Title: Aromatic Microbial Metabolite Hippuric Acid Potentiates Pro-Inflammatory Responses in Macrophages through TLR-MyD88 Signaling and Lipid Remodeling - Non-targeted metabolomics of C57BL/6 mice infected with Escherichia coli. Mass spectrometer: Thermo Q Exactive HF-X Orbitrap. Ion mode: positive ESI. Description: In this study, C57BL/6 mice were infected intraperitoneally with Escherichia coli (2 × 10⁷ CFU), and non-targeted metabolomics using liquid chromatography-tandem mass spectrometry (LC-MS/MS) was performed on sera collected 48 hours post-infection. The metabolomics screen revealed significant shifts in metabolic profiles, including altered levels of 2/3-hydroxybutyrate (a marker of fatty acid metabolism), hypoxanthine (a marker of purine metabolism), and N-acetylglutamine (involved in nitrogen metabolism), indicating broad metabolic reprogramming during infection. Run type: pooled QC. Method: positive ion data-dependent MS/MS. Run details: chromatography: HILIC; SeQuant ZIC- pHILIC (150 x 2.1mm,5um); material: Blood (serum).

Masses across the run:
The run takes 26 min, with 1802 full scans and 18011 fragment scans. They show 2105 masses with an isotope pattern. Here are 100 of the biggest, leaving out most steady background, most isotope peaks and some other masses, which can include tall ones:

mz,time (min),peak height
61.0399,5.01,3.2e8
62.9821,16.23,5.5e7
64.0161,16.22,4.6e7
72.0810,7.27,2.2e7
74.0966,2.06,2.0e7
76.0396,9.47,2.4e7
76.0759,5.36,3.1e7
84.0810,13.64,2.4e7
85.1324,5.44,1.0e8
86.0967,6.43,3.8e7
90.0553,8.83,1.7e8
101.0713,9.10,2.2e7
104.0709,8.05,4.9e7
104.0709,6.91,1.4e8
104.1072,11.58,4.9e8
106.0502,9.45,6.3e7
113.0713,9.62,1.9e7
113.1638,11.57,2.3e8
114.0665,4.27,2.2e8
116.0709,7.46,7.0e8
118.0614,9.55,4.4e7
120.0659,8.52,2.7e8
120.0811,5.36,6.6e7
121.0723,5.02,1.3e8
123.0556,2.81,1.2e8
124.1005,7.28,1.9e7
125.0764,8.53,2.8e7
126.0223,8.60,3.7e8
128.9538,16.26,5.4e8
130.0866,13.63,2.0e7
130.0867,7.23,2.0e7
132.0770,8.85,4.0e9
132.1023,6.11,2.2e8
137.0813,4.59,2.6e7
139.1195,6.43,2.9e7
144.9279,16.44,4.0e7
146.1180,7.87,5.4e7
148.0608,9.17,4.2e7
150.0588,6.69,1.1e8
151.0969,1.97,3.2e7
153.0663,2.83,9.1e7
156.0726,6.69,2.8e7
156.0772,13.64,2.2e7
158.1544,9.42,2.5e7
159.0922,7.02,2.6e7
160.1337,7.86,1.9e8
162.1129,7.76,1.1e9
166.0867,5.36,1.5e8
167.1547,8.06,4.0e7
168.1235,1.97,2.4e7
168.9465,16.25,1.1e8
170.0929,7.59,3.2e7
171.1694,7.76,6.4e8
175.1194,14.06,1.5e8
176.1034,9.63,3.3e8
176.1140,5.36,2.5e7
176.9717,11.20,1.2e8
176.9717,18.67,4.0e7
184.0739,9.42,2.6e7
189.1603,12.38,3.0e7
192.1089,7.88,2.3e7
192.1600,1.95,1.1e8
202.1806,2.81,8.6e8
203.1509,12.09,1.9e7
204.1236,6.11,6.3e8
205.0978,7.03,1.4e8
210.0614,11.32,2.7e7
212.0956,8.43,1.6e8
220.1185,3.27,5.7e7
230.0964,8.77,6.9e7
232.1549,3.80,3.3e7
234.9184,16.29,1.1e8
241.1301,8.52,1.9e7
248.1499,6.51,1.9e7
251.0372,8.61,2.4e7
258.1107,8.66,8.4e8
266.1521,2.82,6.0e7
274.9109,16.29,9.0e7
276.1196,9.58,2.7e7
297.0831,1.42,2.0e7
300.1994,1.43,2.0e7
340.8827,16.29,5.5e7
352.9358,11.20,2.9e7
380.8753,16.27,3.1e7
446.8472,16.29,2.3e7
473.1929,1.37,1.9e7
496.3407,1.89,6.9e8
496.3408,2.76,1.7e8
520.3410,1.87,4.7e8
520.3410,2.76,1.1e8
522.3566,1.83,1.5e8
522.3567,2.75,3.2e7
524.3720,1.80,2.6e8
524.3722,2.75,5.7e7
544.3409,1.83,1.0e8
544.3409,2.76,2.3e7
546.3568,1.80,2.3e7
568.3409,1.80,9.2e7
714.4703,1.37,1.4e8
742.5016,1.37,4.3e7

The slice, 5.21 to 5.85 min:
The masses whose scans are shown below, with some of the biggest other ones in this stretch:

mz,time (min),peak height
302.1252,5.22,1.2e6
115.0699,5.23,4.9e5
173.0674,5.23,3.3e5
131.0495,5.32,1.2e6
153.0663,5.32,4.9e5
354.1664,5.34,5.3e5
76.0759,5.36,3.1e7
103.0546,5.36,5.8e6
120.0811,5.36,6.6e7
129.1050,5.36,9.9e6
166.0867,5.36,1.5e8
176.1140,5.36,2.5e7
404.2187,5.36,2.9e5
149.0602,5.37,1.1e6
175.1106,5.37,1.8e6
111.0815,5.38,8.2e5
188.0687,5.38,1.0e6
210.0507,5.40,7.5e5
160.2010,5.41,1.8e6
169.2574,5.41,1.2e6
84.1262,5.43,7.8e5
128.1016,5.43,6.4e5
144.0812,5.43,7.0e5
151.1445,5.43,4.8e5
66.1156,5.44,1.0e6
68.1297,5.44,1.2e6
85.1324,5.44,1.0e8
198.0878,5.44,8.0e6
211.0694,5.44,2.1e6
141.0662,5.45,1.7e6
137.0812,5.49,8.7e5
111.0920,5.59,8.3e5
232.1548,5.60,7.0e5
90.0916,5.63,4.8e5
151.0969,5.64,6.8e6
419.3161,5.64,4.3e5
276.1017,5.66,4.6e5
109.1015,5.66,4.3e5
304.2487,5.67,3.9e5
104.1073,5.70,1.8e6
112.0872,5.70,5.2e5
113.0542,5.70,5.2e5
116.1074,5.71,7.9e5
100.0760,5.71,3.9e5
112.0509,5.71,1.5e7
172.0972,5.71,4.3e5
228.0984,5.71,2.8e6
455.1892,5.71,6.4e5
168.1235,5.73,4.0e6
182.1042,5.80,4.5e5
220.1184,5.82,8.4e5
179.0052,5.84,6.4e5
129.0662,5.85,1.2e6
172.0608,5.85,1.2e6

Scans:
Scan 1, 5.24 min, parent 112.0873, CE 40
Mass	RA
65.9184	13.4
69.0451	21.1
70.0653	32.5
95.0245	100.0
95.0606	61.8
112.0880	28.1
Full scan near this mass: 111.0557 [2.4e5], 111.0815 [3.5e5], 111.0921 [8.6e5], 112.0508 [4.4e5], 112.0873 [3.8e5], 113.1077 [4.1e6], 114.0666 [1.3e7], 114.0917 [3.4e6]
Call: Composition C5H10N3+; not identified further. May be an in-source fragment. The spectrum may be mixed.
Peaks:
m/z 69.0451 C3H5N2+
m/z 70.0653 C4H8N+
m/z 95.0606 C5H7N2+
m/z 112.0880 C5H10N3+ (precursor)

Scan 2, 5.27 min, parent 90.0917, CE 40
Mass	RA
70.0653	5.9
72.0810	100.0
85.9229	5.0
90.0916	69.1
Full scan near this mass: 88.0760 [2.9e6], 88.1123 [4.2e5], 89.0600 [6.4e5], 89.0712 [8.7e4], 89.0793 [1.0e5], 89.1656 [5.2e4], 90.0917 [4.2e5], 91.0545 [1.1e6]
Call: Ion C4H12NO+, likely [M+H]+ of C4H11NO; structure open.
Peaks:
m/z 72.0810 C4H10N+
m/z 90.0916 C4H12NO+ (precursor)
Structure candidates for C4H11NO [M+H]+, most likely first:
Dimethylethanolamine, CN(C)CCO (0.41)
2-(ethylamino)ethanol, CCNCCO (0.09)
N-methylpropan-1-amine oxide, CCC[NH+](C)[O-] (0.09)
something else (0.41)

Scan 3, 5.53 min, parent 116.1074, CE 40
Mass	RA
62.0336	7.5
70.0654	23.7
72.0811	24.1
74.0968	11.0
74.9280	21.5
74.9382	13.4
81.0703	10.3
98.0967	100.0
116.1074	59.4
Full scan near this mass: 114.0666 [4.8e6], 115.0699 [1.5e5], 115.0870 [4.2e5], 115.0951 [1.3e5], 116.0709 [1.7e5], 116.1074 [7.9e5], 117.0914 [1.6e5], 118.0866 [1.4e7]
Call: Composition C6H14NO+; not identified further.
Peaks:
m/z 70.0654 C4H8N+
m/z 72.0811 C4H10N+
m/z 74.0968 C4H12N+
m/z 81.0703 C6H9+
m/z 98.0967 C6H12N+
m/z 116.1074 C6H14NO+ (precursor)

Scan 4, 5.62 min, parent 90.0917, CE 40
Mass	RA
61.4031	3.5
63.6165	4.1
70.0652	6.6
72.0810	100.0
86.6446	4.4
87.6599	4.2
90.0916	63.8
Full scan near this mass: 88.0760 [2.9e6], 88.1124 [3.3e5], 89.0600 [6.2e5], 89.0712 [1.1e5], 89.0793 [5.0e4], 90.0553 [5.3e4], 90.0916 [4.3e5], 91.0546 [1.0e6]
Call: Tentatively Dimethylethanolamine, CN(C)CCO or a related isomer (C4H11NO, [M+H]+).
Peaks:
m/z 72.0810 C4H10N+
m/z 90.0916 C4H12NO+ (precursor)
Structure candidates for C4H11NO [M+H]+, most likely first:
Dimethylethanolamine, CN(C)CCO (0.45)
something else (0.55)

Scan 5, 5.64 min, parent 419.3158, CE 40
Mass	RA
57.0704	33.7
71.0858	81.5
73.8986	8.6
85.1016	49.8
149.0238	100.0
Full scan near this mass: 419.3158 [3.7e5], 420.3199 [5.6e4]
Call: Ion C26H43O4+, likely [M+H]+ of C26H42O4; structure open. Class: Benzene and substituted derivatives.
Peaks:
m/z 57.0704 C4H9+
m/z 71.0858 C5H11+
m/z 85.1016 C6H13+
m/z 149.0238 C8H5O3+

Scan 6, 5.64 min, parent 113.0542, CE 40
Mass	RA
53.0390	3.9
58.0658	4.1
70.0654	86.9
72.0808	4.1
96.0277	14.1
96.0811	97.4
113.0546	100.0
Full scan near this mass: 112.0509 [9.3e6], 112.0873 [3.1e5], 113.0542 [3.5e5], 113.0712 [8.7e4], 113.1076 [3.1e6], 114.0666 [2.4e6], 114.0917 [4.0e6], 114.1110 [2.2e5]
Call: Ion formula probably C4H6N3O+. What was isolated is the M+1 isotope of that ion. The spectrum may be mixed.

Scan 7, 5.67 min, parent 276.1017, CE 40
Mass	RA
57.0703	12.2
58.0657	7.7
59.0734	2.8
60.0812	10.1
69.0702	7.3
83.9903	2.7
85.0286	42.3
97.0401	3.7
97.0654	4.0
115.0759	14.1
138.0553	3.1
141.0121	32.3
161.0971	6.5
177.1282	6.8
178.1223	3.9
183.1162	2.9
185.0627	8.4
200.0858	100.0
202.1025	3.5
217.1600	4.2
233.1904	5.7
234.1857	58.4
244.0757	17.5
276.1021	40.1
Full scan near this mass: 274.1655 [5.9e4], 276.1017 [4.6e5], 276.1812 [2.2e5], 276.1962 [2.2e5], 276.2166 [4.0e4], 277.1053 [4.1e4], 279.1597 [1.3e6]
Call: By mass alone: 115.0759 C6H11O2+, 85.0286 C4H5O2+, 69.0702 C5H9+, 60.0812 C3H10N+, 58.0657 C3H8N+, 57.0703 C4H9+. Possible markers: 85.0286 (the acylcarnitine marker). No formula scored well. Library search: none. The spectrum may be mixed.

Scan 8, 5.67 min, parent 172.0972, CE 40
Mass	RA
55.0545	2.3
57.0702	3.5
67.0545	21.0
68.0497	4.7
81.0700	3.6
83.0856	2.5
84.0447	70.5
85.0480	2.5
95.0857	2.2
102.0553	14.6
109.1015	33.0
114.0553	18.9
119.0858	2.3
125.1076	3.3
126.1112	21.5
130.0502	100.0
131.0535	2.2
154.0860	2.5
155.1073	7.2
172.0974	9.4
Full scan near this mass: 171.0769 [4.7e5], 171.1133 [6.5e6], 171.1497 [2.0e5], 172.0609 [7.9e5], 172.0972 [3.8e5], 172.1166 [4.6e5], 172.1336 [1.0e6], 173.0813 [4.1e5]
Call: Ion C8H14NO3+, likely [M+H]+ of C8H13NO3; structure open. The spectrum may be mixed.
Peaks:
m/z 67.0545 C5H7+
m/z 68.0497 C4H6N+
m/z 84.0447 C4H6NO+
m/z 102.0553 C4H8NO2+
m/z 114.0553 C5H8NO2+
m/z 130.0502 C5H8NO3+
m/z 172.0974 C8H14NO3+ (precursor)

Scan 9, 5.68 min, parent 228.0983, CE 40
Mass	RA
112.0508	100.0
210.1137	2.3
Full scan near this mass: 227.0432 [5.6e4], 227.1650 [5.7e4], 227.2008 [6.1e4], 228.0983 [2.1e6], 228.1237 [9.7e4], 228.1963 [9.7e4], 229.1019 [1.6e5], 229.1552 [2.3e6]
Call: Likely Deoxycytidine, N=c1ccn(C2CC(O)C(CO)O2)c(O)n1 (C9H13N3O4, [M+H]+). Class: Pyrimidine nucleosides.
Peaks:
m/z 112.0508 C4H6N3O+ (piece *n1ccc(=N)nc1O)
Structure candidates for C9H13N3O4 [M+H]+, most likely first:
Deoxycytidine, N=c1ccn(C2CC(O)C(CO)O2)c(O)n1 (0.81)
something else (0.19)

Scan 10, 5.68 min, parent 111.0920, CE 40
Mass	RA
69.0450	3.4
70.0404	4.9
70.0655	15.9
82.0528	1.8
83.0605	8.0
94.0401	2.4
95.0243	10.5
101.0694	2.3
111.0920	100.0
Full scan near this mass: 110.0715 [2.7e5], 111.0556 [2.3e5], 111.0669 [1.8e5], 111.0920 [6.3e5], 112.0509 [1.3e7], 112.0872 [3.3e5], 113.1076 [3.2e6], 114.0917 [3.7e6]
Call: Composition C6H11N2+; not identified further.
Peaks:
m/z 69.0450 C3H5N2+
m/z 70.0655 C4H8N+
m/z 83.0605 C4H7N2+
m/z 111.0920 C6H11N2+ (precursor)

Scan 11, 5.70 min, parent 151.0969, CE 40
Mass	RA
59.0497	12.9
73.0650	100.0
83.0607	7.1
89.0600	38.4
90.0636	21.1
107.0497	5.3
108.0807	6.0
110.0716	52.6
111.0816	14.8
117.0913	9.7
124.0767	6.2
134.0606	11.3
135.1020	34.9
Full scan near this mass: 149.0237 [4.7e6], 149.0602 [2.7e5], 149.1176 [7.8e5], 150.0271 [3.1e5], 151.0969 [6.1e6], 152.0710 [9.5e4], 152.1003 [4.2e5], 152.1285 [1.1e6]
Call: Composition C6H15O4+; not identified further.
Peaks:
m/z 59.0497 C3H7O+
m/z 73.0650 C4H9O+
m/z 89.0600 C4H9O2+

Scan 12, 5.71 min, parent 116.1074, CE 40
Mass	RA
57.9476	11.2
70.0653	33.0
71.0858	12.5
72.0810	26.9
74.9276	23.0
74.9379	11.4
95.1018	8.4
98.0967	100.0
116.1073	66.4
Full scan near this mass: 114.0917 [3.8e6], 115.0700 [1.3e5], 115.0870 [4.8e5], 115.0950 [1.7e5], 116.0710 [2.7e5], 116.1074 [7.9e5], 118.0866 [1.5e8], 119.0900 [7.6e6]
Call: Composition C6H14NO+; not identified further.
Peaks:
m/z 70.0653 C4H8N+
m/z 71.0858 C5H11+
m/z 72.0810 C4H10N+
m/z 98.0967 C6H12N+
m/z 116.1073 C6H14NO+ (precursor)

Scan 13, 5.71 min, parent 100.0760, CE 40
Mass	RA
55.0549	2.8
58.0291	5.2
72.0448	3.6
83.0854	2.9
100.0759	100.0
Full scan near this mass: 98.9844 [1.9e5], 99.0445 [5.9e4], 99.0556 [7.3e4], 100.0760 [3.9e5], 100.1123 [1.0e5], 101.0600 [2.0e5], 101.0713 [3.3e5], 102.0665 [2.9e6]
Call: Composition C5H10NO+; not identified further.
Peaks:
m/z 55.0549 C4H7+
m/z 58.0291 C2H4NO+
m/z 72.0448 C3H6NO+
m/z 100.0759 C5H10NO+ (precursor)

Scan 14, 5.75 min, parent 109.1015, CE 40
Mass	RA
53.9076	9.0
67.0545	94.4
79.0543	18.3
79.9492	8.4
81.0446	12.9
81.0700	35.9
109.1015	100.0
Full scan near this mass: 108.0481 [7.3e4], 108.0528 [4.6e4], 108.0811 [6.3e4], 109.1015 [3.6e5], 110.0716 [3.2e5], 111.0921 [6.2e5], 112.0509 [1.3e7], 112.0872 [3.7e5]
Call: Composition C8H13+; not identified further. May be an in-source fragment.
Peaks:
m/z 67.0545 C5H7+
m/z 79.0543 C6H7+
m/z 81.0700 C6H9+
m/z 109.1015 C8H13+ (precursor)

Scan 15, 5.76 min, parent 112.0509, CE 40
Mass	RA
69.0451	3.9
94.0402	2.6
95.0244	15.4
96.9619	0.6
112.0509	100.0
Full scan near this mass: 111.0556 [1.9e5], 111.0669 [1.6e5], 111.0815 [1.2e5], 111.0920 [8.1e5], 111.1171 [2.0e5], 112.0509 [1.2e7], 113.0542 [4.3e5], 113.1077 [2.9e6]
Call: Tentatively Cytosine, N=c1ccnc(O)[nH]1 (C4H5N3O, [M+H]+).
Peaks:
m/z 69.0451 C3H5N2+
m/z 94.0402 C4H4N3+
m/z 95.0244 C4H3N2O+
m/z 112.0509 C4H6N3O+ (precursor)
Structure candidates for C4H5N3O [M+H]+, most likely first:
Cytosine, N=c1ccnc(O)[nH]1 (0.60)
something else (0.40)

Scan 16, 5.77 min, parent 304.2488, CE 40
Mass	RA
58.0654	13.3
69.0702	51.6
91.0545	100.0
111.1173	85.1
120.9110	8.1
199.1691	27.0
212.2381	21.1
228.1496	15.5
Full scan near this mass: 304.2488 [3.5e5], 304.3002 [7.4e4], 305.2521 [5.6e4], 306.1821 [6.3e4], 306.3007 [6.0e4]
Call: Composition C16H34NO4+; not identified further. Class: Carboxylic acids and derivatives.
Peaks:
m/z 69.0702 C5H9+
m/z 91.0545 C7H7+
m/z 111.1173 C8H15+
m/z 199.1691 C12H23O2+
m/z 212.2381 C14H30N+

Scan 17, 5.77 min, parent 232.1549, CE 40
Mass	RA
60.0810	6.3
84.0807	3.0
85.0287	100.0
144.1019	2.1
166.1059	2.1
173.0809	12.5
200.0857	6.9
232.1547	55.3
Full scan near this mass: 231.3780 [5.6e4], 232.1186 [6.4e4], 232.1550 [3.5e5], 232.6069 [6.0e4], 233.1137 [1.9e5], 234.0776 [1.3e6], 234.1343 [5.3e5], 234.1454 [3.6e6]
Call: Lipid: CAR 4:0 (C11H21NO4, [M+H]+). The spectrum gives chain length, not branching or attachment site.
Peaks:
m/z 60.0810 C3H10N+
m/z 85.0287 C4H5O2+
m/z 173.0809 C8H13O4+
m/z 232.1547 C11H22NO4+ (precursor)

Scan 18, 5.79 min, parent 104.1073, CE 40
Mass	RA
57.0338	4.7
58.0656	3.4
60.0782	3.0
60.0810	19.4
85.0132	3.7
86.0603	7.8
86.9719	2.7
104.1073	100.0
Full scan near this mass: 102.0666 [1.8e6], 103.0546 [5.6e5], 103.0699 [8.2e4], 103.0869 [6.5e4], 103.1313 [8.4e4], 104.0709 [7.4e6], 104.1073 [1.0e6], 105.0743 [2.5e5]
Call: Composition C5H14NO+; not identified further. May be an in-source fragment.
Peaks:
m/z 57.0338 C3H5O+
m/z 58.0656 C3H8N+
m/z 60.0810 C3H10N+
m/z 104.1073 C5H14NO+ (precursor)

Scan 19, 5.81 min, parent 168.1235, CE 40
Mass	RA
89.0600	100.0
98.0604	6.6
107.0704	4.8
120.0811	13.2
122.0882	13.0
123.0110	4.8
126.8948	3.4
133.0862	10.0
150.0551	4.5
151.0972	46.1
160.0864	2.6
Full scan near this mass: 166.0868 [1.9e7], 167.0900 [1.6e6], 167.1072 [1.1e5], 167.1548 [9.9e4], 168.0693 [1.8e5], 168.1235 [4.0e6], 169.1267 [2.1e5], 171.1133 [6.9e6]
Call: Likely Triethylene glycol, OCCOCCOCCO (C6H14O4, [M+NH4]+).
Peaks:
m/z 89.0600 C4H9O2+ (piece *CCOCCO)
m/z 107.0704 C4H11O3+ (piece *OCCOCCO)
m/z 133.0862 C6H13O3+
m/z 151.0972 C6H15O4+
Structure candidates for C6H14O4 [M+NH4]+, most likely first:
Triethylene glycol, OCCOCCOCCO (0.81)
something else (0.19)

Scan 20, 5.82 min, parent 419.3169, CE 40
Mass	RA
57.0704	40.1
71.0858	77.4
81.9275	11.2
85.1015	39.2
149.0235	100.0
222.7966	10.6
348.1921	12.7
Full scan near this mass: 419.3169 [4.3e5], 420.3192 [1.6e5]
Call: Composition C26H43O4+; not identified further. Class: Benzene and substituted derivatives.
Peaks:
m/z 57.0704 C4H9+
m/z 71.0858 C5H11+
m/z 85.1015 C6H13+
m/z 149.0235 C8H5O3+

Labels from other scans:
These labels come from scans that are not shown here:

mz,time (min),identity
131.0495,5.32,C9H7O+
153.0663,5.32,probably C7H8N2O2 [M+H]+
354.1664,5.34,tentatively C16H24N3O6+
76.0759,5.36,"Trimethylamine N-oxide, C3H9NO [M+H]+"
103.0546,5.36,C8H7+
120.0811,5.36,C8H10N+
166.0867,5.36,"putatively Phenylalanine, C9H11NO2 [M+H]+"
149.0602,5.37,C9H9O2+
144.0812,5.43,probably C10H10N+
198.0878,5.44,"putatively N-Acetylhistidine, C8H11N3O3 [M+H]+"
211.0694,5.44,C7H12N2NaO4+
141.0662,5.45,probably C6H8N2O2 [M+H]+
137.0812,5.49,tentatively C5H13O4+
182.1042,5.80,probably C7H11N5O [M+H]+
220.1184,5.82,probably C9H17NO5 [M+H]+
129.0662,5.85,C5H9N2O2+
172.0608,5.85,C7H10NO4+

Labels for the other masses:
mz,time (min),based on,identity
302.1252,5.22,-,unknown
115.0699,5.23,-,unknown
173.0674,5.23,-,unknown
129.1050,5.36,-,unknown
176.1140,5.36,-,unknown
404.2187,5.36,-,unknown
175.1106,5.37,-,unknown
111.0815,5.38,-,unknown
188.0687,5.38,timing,probably [M+Na]+ of the molecule that gives 166.0867 (putatively Phenylalanine)
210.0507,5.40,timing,probably [M+2Na-H]+ of the molecule that gives 166.0867 (putatively Phenylalanine)
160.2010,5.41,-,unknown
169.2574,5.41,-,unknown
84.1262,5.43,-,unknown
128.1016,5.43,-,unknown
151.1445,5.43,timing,probably [2M+H]+ of the molecule that gives 76.0759 (Trimethylamine N-oxide)
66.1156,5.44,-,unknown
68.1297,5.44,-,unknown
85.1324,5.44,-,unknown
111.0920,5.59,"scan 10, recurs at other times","C6H11N2+ (perhaps background, or a peak's tail)"
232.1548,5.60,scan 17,"CAR 4:0, C11H21NO4 [M+H]+"
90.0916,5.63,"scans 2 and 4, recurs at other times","tentatively Dimethylethanolamine or an isomer, C4H11NO [M+H]+ (perhaps background, or a peak's tail)"
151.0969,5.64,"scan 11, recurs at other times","C6H15O4+ (perhaps background, or a peak's tail)"
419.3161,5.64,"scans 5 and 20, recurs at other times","probably C26H42O4 [M+H]+ (perhaps background, or a peak's tail)"
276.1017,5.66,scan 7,unknown
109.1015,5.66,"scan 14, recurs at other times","C8H13+ (perhaps background, or a peak's tail)"
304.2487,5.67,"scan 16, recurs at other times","C16H34NO4+ (perhaps background, or a peak's tail)"
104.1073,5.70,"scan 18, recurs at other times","C5H14NO+ (perhaps background, or a peak's tail)"
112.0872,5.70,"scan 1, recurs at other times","C5H10N3+ (the spectrum may be mixed) (perhaps background, or a peak's tail)"
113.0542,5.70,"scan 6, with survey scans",probably an isotope peak of 111.0557
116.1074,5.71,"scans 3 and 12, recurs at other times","C6H14NO+ (perhaps background, or a peak's tail)"
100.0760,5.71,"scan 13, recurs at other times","C5H10NO+ (perhaps background, or a peak's tail)"
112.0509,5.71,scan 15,"tentatively Cytosine, C4H5N3O [M+H]+"
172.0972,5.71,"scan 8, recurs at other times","probably C8H13NO3 [M+H]+ (the spectrum may be mixed) (perhaps background, or a peak's tail)"
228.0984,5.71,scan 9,"likely Deoxycytidine, C9H13N3O4 [M+H]+"
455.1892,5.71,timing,probably [2M+H]+ of the molecule that gives 228.0984 (likely Deoxycytidine)
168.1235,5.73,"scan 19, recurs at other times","likely Triethylene glycol, C6H14O4 [M+NH4]+, usually a lab contaminant (perhaps background, or a peak's tail)"
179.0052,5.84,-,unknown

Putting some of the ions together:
- At 5.36 min, 3 masses probably come from one molecule, putatively Phenylalanine (C9H11NO2): 166.0867 [M+H]+, 188.0687 [M+Na]+ and 210.0507 [M+2Na-H]+.
- At 5.36 min, 2 masses probably come from one molecule, Trimethylamine N-oxide (C3H9NO): 76.0759 [M+H]+ and 151.1445 [2M+H]+.
- At 5.71 min, 2 masses probably come from one molecule, likely Deoxycytidine (C9H13N3O4): 228.0984 [M+H]+ and 455.1892 [2M+H]+.